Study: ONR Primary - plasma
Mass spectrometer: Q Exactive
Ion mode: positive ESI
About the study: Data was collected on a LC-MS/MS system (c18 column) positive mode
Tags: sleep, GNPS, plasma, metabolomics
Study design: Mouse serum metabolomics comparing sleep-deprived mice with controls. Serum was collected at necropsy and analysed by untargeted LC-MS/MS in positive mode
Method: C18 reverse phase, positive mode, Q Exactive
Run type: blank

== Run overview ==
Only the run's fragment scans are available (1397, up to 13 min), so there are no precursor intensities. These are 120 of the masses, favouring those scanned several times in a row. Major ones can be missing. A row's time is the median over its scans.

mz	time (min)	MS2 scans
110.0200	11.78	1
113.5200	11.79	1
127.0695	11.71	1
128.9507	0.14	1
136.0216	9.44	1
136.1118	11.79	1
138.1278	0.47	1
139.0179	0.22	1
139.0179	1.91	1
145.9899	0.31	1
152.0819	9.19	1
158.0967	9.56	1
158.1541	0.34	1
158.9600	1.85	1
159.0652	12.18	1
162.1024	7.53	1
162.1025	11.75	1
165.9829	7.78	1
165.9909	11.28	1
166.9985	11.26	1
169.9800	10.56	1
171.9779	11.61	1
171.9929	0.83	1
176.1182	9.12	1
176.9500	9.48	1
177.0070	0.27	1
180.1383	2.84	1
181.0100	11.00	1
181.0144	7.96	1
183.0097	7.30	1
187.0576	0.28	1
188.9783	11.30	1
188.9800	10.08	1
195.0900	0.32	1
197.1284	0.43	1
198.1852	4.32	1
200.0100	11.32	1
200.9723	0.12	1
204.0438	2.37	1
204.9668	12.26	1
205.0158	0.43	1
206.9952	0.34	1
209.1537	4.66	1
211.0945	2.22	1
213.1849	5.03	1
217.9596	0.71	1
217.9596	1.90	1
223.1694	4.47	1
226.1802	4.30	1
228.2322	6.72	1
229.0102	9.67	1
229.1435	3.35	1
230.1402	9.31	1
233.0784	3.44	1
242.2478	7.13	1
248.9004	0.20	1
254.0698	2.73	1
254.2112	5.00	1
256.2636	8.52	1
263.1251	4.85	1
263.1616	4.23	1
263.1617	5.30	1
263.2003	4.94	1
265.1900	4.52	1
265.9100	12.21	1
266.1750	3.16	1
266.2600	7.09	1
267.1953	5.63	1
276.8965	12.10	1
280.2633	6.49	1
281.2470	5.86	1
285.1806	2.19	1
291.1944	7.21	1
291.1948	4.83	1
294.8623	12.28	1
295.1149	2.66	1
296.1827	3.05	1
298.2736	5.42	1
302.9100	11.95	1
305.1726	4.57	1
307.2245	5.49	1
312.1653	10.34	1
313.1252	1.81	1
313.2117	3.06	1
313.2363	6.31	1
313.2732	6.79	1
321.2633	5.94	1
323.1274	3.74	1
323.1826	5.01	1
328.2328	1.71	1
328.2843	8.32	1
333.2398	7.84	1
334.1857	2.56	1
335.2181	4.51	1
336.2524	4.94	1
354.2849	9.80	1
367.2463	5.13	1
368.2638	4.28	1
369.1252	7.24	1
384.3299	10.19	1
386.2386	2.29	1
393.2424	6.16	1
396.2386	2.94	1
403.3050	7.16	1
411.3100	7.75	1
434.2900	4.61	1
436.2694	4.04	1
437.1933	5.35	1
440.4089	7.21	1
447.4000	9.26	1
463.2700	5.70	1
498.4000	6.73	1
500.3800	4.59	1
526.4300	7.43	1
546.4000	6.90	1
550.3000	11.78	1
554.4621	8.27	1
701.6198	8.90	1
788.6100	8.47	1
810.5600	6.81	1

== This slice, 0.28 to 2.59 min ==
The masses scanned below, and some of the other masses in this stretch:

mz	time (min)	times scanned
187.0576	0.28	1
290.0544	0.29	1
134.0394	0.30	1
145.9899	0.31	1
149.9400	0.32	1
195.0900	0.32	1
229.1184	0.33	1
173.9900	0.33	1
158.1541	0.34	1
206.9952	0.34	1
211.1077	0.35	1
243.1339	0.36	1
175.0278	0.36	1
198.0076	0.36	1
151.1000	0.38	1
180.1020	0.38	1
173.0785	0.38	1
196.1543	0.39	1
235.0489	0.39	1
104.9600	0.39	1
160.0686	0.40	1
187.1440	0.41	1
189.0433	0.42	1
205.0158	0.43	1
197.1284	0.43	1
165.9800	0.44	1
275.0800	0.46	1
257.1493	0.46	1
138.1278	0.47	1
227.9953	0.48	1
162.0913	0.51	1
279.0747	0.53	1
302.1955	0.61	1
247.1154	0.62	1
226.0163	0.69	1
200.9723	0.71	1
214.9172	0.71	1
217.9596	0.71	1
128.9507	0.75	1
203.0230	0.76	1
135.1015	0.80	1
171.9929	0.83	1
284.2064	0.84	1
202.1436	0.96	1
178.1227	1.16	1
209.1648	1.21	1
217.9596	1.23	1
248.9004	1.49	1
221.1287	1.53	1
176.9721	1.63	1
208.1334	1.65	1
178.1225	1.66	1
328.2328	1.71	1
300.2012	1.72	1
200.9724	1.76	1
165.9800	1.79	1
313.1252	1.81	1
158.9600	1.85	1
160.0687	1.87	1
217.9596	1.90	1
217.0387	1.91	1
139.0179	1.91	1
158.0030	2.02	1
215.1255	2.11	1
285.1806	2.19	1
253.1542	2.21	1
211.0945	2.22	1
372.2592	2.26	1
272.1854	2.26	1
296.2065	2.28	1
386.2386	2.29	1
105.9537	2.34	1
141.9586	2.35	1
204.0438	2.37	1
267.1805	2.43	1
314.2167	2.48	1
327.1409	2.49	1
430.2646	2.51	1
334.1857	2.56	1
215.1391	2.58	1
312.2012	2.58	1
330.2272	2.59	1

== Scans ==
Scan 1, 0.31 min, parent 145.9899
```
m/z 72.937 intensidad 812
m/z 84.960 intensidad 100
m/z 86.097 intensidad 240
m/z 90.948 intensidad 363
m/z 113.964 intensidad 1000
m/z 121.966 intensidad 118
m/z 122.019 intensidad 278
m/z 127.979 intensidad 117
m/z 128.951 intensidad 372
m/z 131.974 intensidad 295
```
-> Reads as inorganic or metal-containing ion.

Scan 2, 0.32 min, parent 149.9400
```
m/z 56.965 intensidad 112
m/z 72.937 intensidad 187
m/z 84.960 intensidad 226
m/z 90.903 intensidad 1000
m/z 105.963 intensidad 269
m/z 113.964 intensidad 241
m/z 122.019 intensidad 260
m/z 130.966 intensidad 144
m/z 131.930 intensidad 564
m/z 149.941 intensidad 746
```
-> Reads as inorganic or metal-containing ion.

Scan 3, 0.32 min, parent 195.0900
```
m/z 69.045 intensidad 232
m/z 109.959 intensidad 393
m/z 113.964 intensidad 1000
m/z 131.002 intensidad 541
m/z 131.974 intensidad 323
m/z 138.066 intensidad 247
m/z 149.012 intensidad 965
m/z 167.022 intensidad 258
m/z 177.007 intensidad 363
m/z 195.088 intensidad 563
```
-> Reads as calcium adduct ion (CaC6H19O4+).

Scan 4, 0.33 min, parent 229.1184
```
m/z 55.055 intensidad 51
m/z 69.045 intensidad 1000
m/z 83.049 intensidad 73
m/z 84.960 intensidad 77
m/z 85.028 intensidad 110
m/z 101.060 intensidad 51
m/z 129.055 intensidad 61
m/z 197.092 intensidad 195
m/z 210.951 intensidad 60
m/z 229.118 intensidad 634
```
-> Tentative composition C10H17N2O4+. Likely class: Organooxygen compounds.
Fragment ions:
  229.118 = precursor
  197.092 = C9H13N2O3+ loss of CH4O
  129.055 = C6H9O3+ loss of C4H8N2O
  101.060 = C5H9O2+ loss of C5H8N2O2
  85.028 = C4H5O2+ loss of C6H12N2O2
  83.049 = C5H7O+ loss of C5H10N2O3
  69.045 = C3H5N2+ loss of C7H12O4
  55.055 = C4H7+ loss of C6H10N2O4

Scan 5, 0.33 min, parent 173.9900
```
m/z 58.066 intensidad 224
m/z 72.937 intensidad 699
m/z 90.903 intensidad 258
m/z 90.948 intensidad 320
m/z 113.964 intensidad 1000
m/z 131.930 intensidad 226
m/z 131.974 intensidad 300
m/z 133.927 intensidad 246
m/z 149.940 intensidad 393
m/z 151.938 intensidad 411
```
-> Reads as inorganic or metal-containing ion.

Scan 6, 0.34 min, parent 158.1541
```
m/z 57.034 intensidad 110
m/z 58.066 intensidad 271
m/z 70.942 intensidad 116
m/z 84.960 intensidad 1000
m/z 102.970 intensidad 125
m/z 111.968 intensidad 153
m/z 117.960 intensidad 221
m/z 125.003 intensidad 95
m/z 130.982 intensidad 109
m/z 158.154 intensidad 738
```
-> Tentative composition C9H20NO+. Some main peaks are unassigned, so the spectrum may be mixed.

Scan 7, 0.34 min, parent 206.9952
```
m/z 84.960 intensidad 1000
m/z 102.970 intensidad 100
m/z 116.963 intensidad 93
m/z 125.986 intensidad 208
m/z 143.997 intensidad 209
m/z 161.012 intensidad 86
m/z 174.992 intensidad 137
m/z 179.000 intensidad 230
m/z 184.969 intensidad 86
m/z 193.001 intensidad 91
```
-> Losses from the precursor: CO to 179.000.

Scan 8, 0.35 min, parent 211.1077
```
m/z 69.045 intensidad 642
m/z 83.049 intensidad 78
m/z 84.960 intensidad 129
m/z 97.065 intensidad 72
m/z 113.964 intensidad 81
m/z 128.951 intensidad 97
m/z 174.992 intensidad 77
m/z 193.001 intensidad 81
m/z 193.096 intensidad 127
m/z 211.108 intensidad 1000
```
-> C10H15N2O3+; most likely C10H14N2O3 as [M+H]+. No structure assigned.
Structure candidates for C10H14N2O3 [M+H]+, most likely first:
  11% O=C(O)CCCCCC(=O)n1ccnc1 (in silico)
  89% something else
Fragment ions:
  211.108 = precursor
  193.096 = C10H13N2O2+ loss of H2O
  97.065 = C6H9O+ loss of C4H6N2O2
  83.049 = C5H7O+ loss of C5H8N2O2
  69.045 = C3H5N2+ loss of C7H10O3

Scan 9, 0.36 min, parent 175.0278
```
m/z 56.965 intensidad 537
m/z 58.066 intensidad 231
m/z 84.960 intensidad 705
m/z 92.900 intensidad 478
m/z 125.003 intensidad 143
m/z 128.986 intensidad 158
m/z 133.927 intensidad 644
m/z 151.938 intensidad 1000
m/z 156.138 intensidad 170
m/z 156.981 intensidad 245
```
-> Reads as inorganic or metal-containing ion.

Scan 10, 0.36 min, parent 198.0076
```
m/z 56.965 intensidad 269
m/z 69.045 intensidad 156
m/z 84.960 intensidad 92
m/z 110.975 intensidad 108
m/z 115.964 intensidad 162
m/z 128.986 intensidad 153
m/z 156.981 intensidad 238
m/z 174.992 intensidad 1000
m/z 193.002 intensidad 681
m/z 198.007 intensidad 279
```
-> Reads as calcium adduct ion (CaC6H8NO4+).

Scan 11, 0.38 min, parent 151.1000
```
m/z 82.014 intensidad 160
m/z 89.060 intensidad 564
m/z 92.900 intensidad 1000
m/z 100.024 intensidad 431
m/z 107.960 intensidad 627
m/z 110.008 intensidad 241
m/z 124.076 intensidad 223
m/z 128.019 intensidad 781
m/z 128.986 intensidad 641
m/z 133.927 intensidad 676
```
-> By mass alone: 124.076 C7H10NO+.

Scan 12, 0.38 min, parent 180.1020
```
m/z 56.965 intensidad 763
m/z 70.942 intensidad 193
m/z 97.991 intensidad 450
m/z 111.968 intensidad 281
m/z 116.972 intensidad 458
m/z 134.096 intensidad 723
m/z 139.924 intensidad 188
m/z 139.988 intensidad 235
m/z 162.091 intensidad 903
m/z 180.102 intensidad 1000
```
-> C10H14NO2+; most likely C10H13NO2 as [M+H]+. No structure assigned. Some main peaks are unassigned, so the spectrum may be mixed.

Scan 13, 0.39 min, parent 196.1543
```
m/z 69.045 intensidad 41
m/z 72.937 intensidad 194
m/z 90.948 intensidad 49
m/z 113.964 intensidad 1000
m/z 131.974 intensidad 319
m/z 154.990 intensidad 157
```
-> Reads as inorganic or metal-containing ion.

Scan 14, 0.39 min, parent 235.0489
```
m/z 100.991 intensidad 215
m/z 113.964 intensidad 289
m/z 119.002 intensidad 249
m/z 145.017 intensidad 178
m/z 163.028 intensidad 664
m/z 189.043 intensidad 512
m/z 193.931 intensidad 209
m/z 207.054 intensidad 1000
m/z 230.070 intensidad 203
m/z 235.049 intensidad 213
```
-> Reads as metal adduct ion.

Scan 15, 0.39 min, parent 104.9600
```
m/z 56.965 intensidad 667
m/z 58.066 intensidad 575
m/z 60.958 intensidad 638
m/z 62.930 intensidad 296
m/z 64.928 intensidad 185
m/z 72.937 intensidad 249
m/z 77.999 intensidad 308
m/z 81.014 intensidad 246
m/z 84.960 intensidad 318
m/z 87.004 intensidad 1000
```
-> No annotation.

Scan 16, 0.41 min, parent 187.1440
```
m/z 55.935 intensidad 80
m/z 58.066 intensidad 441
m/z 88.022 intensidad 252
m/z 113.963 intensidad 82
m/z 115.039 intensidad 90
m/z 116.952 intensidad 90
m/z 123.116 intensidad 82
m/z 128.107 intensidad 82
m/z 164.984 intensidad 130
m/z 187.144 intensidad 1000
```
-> Tentative composition C9H19N2O2+.

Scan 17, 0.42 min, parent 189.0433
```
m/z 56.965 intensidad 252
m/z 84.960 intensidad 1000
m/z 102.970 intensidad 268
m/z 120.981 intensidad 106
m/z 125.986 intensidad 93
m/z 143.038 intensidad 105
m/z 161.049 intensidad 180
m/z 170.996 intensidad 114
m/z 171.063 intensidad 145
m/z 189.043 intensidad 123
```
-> Reads as calcium adduct ion (CaC7H12NONa+).

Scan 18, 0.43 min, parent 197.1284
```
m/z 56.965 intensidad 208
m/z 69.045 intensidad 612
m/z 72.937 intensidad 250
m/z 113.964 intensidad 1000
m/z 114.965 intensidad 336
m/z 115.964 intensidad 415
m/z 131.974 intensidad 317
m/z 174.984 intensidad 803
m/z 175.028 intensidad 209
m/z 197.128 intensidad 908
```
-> Tentative composition C10H17N2O2+. Some main peaks are unassigned, so the spectrum may be mixed.

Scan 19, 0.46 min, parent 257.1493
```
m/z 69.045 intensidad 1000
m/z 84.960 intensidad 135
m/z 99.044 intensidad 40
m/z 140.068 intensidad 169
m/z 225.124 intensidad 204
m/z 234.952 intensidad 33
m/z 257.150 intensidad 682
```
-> Losses from the precursor: CH4O to 225.124. By mass alone: 69.045 C3H5N2+. Candidate ion formulas, none certain: C12H21N2O4+ 0.46.

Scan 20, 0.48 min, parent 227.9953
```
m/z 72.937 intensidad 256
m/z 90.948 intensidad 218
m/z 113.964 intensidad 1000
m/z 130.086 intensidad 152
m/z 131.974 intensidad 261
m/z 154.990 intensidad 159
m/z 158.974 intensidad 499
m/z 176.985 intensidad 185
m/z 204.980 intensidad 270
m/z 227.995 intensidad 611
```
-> Reads as inorganic or metal-containing ion.

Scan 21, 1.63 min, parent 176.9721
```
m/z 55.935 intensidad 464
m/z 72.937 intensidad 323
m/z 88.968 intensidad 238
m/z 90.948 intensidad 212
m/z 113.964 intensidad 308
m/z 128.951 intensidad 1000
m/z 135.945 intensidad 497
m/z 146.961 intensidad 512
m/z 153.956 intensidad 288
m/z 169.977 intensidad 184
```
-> Reads as inorganic or metal-containing ion.

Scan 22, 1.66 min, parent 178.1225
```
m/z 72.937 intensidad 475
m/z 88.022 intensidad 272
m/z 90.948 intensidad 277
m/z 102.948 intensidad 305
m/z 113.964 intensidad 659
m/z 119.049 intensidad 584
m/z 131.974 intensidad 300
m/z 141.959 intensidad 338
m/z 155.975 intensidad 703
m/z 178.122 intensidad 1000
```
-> Composition C11H16NO+; not identified further. Some main peaks are unassigned, so the spectrum may be mixed.

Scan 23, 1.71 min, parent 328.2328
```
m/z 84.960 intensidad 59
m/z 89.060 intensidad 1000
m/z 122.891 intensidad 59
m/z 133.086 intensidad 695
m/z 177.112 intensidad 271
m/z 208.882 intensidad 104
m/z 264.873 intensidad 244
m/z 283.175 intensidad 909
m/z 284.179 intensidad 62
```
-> Tentatively CCOCCOCCOCCOCCOCCOCCO (C14H30O7, [M+NH4]+). Likely class: Organooxygen compounds.
Structure candidates for C14H30O7 [M+NH4]+, most likely first:
  61% CCOCCOCCOCCOCCOCCOCCO
  39% something else
Fragment ions:
  283.175 = C12H27O7+ loss of C2H7N
  177.112 = C8H17O4+
  133.086 = C6H13O3+
  89.060 = C4H9O2+

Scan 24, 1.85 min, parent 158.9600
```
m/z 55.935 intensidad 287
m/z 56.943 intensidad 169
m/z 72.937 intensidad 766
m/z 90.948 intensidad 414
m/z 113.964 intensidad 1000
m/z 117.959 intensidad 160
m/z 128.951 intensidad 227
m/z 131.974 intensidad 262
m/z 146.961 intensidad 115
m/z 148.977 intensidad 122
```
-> Reads as inorganic or metal-containing ion.

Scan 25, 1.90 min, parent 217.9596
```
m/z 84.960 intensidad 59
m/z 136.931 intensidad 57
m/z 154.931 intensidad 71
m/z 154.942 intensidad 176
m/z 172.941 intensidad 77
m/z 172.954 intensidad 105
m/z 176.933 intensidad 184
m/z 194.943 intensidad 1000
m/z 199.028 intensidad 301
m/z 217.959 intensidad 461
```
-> Reads as inorganic or metal-containing ion.

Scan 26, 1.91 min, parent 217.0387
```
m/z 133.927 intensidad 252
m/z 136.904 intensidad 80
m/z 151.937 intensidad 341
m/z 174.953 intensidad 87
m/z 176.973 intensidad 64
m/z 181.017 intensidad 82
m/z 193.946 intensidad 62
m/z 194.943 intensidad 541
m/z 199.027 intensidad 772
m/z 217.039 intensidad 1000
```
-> Reads as inorganic or metal-containing ion.

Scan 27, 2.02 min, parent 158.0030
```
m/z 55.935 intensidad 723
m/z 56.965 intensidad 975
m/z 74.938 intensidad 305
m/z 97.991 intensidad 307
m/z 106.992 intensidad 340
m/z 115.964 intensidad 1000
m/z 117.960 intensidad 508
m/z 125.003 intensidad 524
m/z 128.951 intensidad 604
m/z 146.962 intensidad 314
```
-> Reads as inorganic or metal-containing ion.

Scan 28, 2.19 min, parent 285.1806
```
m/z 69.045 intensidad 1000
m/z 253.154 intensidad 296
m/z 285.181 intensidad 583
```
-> Losses from the precursor: CH4O to 253.154. Candidate ion formulas, none certain: C14H25N2O4+ 0.89. If right, neutral C14H24N2O4, [M+H]+. If C14H25N2O4+: peaks explained: 253.154 C13H21N2O3+, 69.045 C3H5N2+.

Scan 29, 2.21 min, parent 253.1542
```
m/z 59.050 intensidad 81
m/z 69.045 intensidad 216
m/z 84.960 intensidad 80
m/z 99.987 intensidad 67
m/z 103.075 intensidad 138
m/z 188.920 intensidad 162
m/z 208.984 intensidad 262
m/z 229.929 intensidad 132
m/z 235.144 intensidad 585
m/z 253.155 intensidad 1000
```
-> Losses from the precursor: H2O to 235.144. By mass alone: 103.075 C5H11O2+, 69.045 C3H5N2+, 59.050 C3H7O+.

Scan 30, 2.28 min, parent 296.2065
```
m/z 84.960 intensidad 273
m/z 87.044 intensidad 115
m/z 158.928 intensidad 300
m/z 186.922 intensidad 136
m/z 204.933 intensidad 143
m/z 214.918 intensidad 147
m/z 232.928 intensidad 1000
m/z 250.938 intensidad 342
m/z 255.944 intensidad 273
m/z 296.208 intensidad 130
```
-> Reads as inorganic or metal-containing ion.

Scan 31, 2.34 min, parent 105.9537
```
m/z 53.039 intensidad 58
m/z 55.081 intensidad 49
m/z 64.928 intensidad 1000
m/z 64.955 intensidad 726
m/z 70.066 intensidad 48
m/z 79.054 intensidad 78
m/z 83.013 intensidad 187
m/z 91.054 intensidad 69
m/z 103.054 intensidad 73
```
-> Reads as inorganic or metal-containing ion.

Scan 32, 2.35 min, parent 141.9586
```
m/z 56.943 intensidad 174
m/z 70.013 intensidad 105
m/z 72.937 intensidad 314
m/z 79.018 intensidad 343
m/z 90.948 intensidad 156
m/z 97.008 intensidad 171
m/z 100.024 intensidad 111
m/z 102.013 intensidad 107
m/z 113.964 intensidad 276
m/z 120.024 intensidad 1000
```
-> Losses from the precursor: CO to 113.964.

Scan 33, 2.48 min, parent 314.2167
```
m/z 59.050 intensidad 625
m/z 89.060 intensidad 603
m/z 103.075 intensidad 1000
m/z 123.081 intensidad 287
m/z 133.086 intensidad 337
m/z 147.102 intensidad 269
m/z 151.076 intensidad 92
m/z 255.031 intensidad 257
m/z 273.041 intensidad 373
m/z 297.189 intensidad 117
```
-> [M+NH4]+ of C13H28O7, probably hexaethylene glycol monomethyl ether, COCCOCCOCCOCCOCCOCCO. Likely class: Organooxygen compounds.
Structure candidates for C13H28O7 [M+NH4]+, most likely first:
  75% hexaethylene glycol monomethyl ether, COCCOCCOCCOCCOCCOCCO
  25% something else
Fragment ions:
  151.076 = C9H11O2+
  147.102 = C7H15O3+
  133.086 = C6H13O3+
  123.081 = C8H11O+
  103.075 = C5H11O2+
  89.060 = C4H9O2+
  59.050 = C3H7O+

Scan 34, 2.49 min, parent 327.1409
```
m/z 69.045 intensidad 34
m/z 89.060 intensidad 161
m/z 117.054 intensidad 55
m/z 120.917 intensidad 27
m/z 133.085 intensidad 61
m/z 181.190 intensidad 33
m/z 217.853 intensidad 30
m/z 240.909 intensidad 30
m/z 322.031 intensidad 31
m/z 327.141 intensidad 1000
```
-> By mass alone: 117.054 C5H9O3+, 89.060 C4H9O2+, 69.045 C3H5N2+. Possible markers: 89.060 (polyethylene glycol unit).

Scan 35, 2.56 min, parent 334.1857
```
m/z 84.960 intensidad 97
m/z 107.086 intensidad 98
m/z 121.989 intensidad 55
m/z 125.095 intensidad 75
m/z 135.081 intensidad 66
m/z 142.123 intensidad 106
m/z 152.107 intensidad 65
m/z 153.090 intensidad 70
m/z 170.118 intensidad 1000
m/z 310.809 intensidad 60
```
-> C15H28NO7+; most likely C15H27NO7 as [M+H]+. No structure assigned.
Fragment ions:
  170.118 = C9H16NO2+ loss of C6H12O5
  153.090 = C9H13O2+ loss of C6H15NO5
  152.107 = C9H14NO+ loss of C6H14O6
  142.123 = C8H16NO+ loss of C7H12O6
  135.081 = C9H11O+
  125.095 = C8H13O+
  107.086 = C8H11+

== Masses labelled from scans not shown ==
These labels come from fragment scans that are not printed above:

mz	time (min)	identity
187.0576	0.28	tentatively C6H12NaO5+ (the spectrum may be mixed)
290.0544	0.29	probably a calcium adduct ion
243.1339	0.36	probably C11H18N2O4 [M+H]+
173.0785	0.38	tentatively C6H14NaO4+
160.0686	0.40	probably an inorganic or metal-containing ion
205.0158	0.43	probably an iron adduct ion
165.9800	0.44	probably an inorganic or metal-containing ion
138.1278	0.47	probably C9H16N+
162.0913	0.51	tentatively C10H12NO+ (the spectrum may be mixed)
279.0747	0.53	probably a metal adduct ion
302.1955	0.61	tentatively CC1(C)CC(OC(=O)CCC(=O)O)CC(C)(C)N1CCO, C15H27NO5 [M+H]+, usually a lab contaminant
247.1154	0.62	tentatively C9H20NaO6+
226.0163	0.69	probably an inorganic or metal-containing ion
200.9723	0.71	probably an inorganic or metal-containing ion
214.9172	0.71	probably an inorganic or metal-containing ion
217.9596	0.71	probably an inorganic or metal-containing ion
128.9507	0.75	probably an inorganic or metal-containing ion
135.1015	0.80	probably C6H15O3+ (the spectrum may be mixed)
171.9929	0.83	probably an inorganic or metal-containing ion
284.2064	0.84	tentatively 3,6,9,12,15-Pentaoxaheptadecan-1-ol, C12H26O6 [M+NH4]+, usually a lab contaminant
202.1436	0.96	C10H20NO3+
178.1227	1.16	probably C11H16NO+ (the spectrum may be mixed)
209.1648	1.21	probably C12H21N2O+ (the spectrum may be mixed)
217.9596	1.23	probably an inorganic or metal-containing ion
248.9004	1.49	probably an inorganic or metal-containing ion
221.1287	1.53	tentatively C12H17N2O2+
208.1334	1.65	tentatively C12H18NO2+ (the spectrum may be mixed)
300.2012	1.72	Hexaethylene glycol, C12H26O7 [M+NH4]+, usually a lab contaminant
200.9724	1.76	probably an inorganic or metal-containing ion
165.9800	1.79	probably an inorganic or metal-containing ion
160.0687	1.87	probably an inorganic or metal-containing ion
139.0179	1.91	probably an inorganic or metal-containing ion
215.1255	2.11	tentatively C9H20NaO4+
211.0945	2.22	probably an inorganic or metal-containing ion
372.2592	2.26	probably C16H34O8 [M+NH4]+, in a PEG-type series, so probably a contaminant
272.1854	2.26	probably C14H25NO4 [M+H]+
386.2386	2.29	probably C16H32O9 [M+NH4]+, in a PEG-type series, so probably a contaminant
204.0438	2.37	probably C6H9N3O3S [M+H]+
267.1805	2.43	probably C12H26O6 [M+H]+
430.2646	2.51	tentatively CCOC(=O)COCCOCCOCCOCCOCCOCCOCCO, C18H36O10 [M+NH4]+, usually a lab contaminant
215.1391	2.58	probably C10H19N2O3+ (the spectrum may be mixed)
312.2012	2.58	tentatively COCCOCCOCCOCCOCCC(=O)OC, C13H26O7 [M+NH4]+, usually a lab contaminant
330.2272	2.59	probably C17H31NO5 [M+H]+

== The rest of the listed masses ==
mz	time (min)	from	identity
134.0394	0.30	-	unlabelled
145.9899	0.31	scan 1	probably an inorganic or metal-containing ion
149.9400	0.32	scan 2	probably an inorganic or metal-containing ion
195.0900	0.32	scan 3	probably a calcium adduct ion
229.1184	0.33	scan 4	tentatively C10H17N2O4+
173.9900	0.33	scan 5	probably an inorganic or metal-containing ion
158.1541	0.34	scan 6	tentatively C9H20NO+ (the spectrum may be mixed)
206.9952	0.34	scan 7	unlabelled
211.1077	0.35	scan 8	probably C10H14N2O3 [M+H]+
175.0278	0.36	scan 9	probably an inorganic or metal-containing ion
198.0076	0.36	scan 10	probably a calcium adduct ion
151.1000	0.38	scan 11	unlabelled
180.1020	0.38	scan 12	probably C10H13NO2 [M+H]+ (the spectrum may be mixed)
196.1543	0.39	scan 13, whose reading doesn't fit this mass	unlabelled
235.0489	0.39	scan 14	probably a metal adduct ion
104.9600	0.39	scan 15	unlabelled
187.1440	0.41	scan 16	tentatively C9H19N2O2+
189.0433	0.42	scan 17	probably a calcium adduct ion
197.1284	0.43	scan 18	tentatively C10H17N2O2+ (the spectrum may be mixed)
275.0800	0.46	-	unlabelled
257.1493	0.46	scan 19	unlabelled
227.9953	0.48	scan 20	probably an inorganic or metal-containing ion
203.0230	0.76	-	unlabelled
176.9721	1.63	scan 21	probably an inorganic or metal-containing ion
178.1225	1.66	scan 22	probably C11H16NO+ (the spectrum may be mixed)
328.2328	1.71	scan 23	tentatively CCOCCOCCOCCOCCOCCOCCO, C14H30O7 [M+NH4]+, usually a lab contaminant
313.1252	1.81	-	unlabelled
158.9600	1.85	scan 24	probably an inorganic or metal-containing ion
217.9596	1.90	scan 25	probably an inorganic or metal-containing ion
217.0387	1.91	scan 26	probably an inorganic or metal-containing ion
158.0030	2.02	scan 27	probably an inorganic or metal-containing ion
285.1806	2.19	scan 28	unlabelled
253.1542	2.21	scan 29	unlabelled
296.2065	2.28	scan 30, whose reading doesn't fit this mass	unlabelled
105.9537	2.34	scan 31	probably an inorganic or metal-containing ion
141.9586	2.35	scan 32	unlabelled
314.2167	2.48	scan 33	likely hexaethylene glycol monomethyl ether, C13H28O7 [M+NH4]+, usually a lab contaminant
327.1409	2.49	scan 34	unlabelled
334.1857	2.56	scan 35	probably C15H27NO7 [M+H]+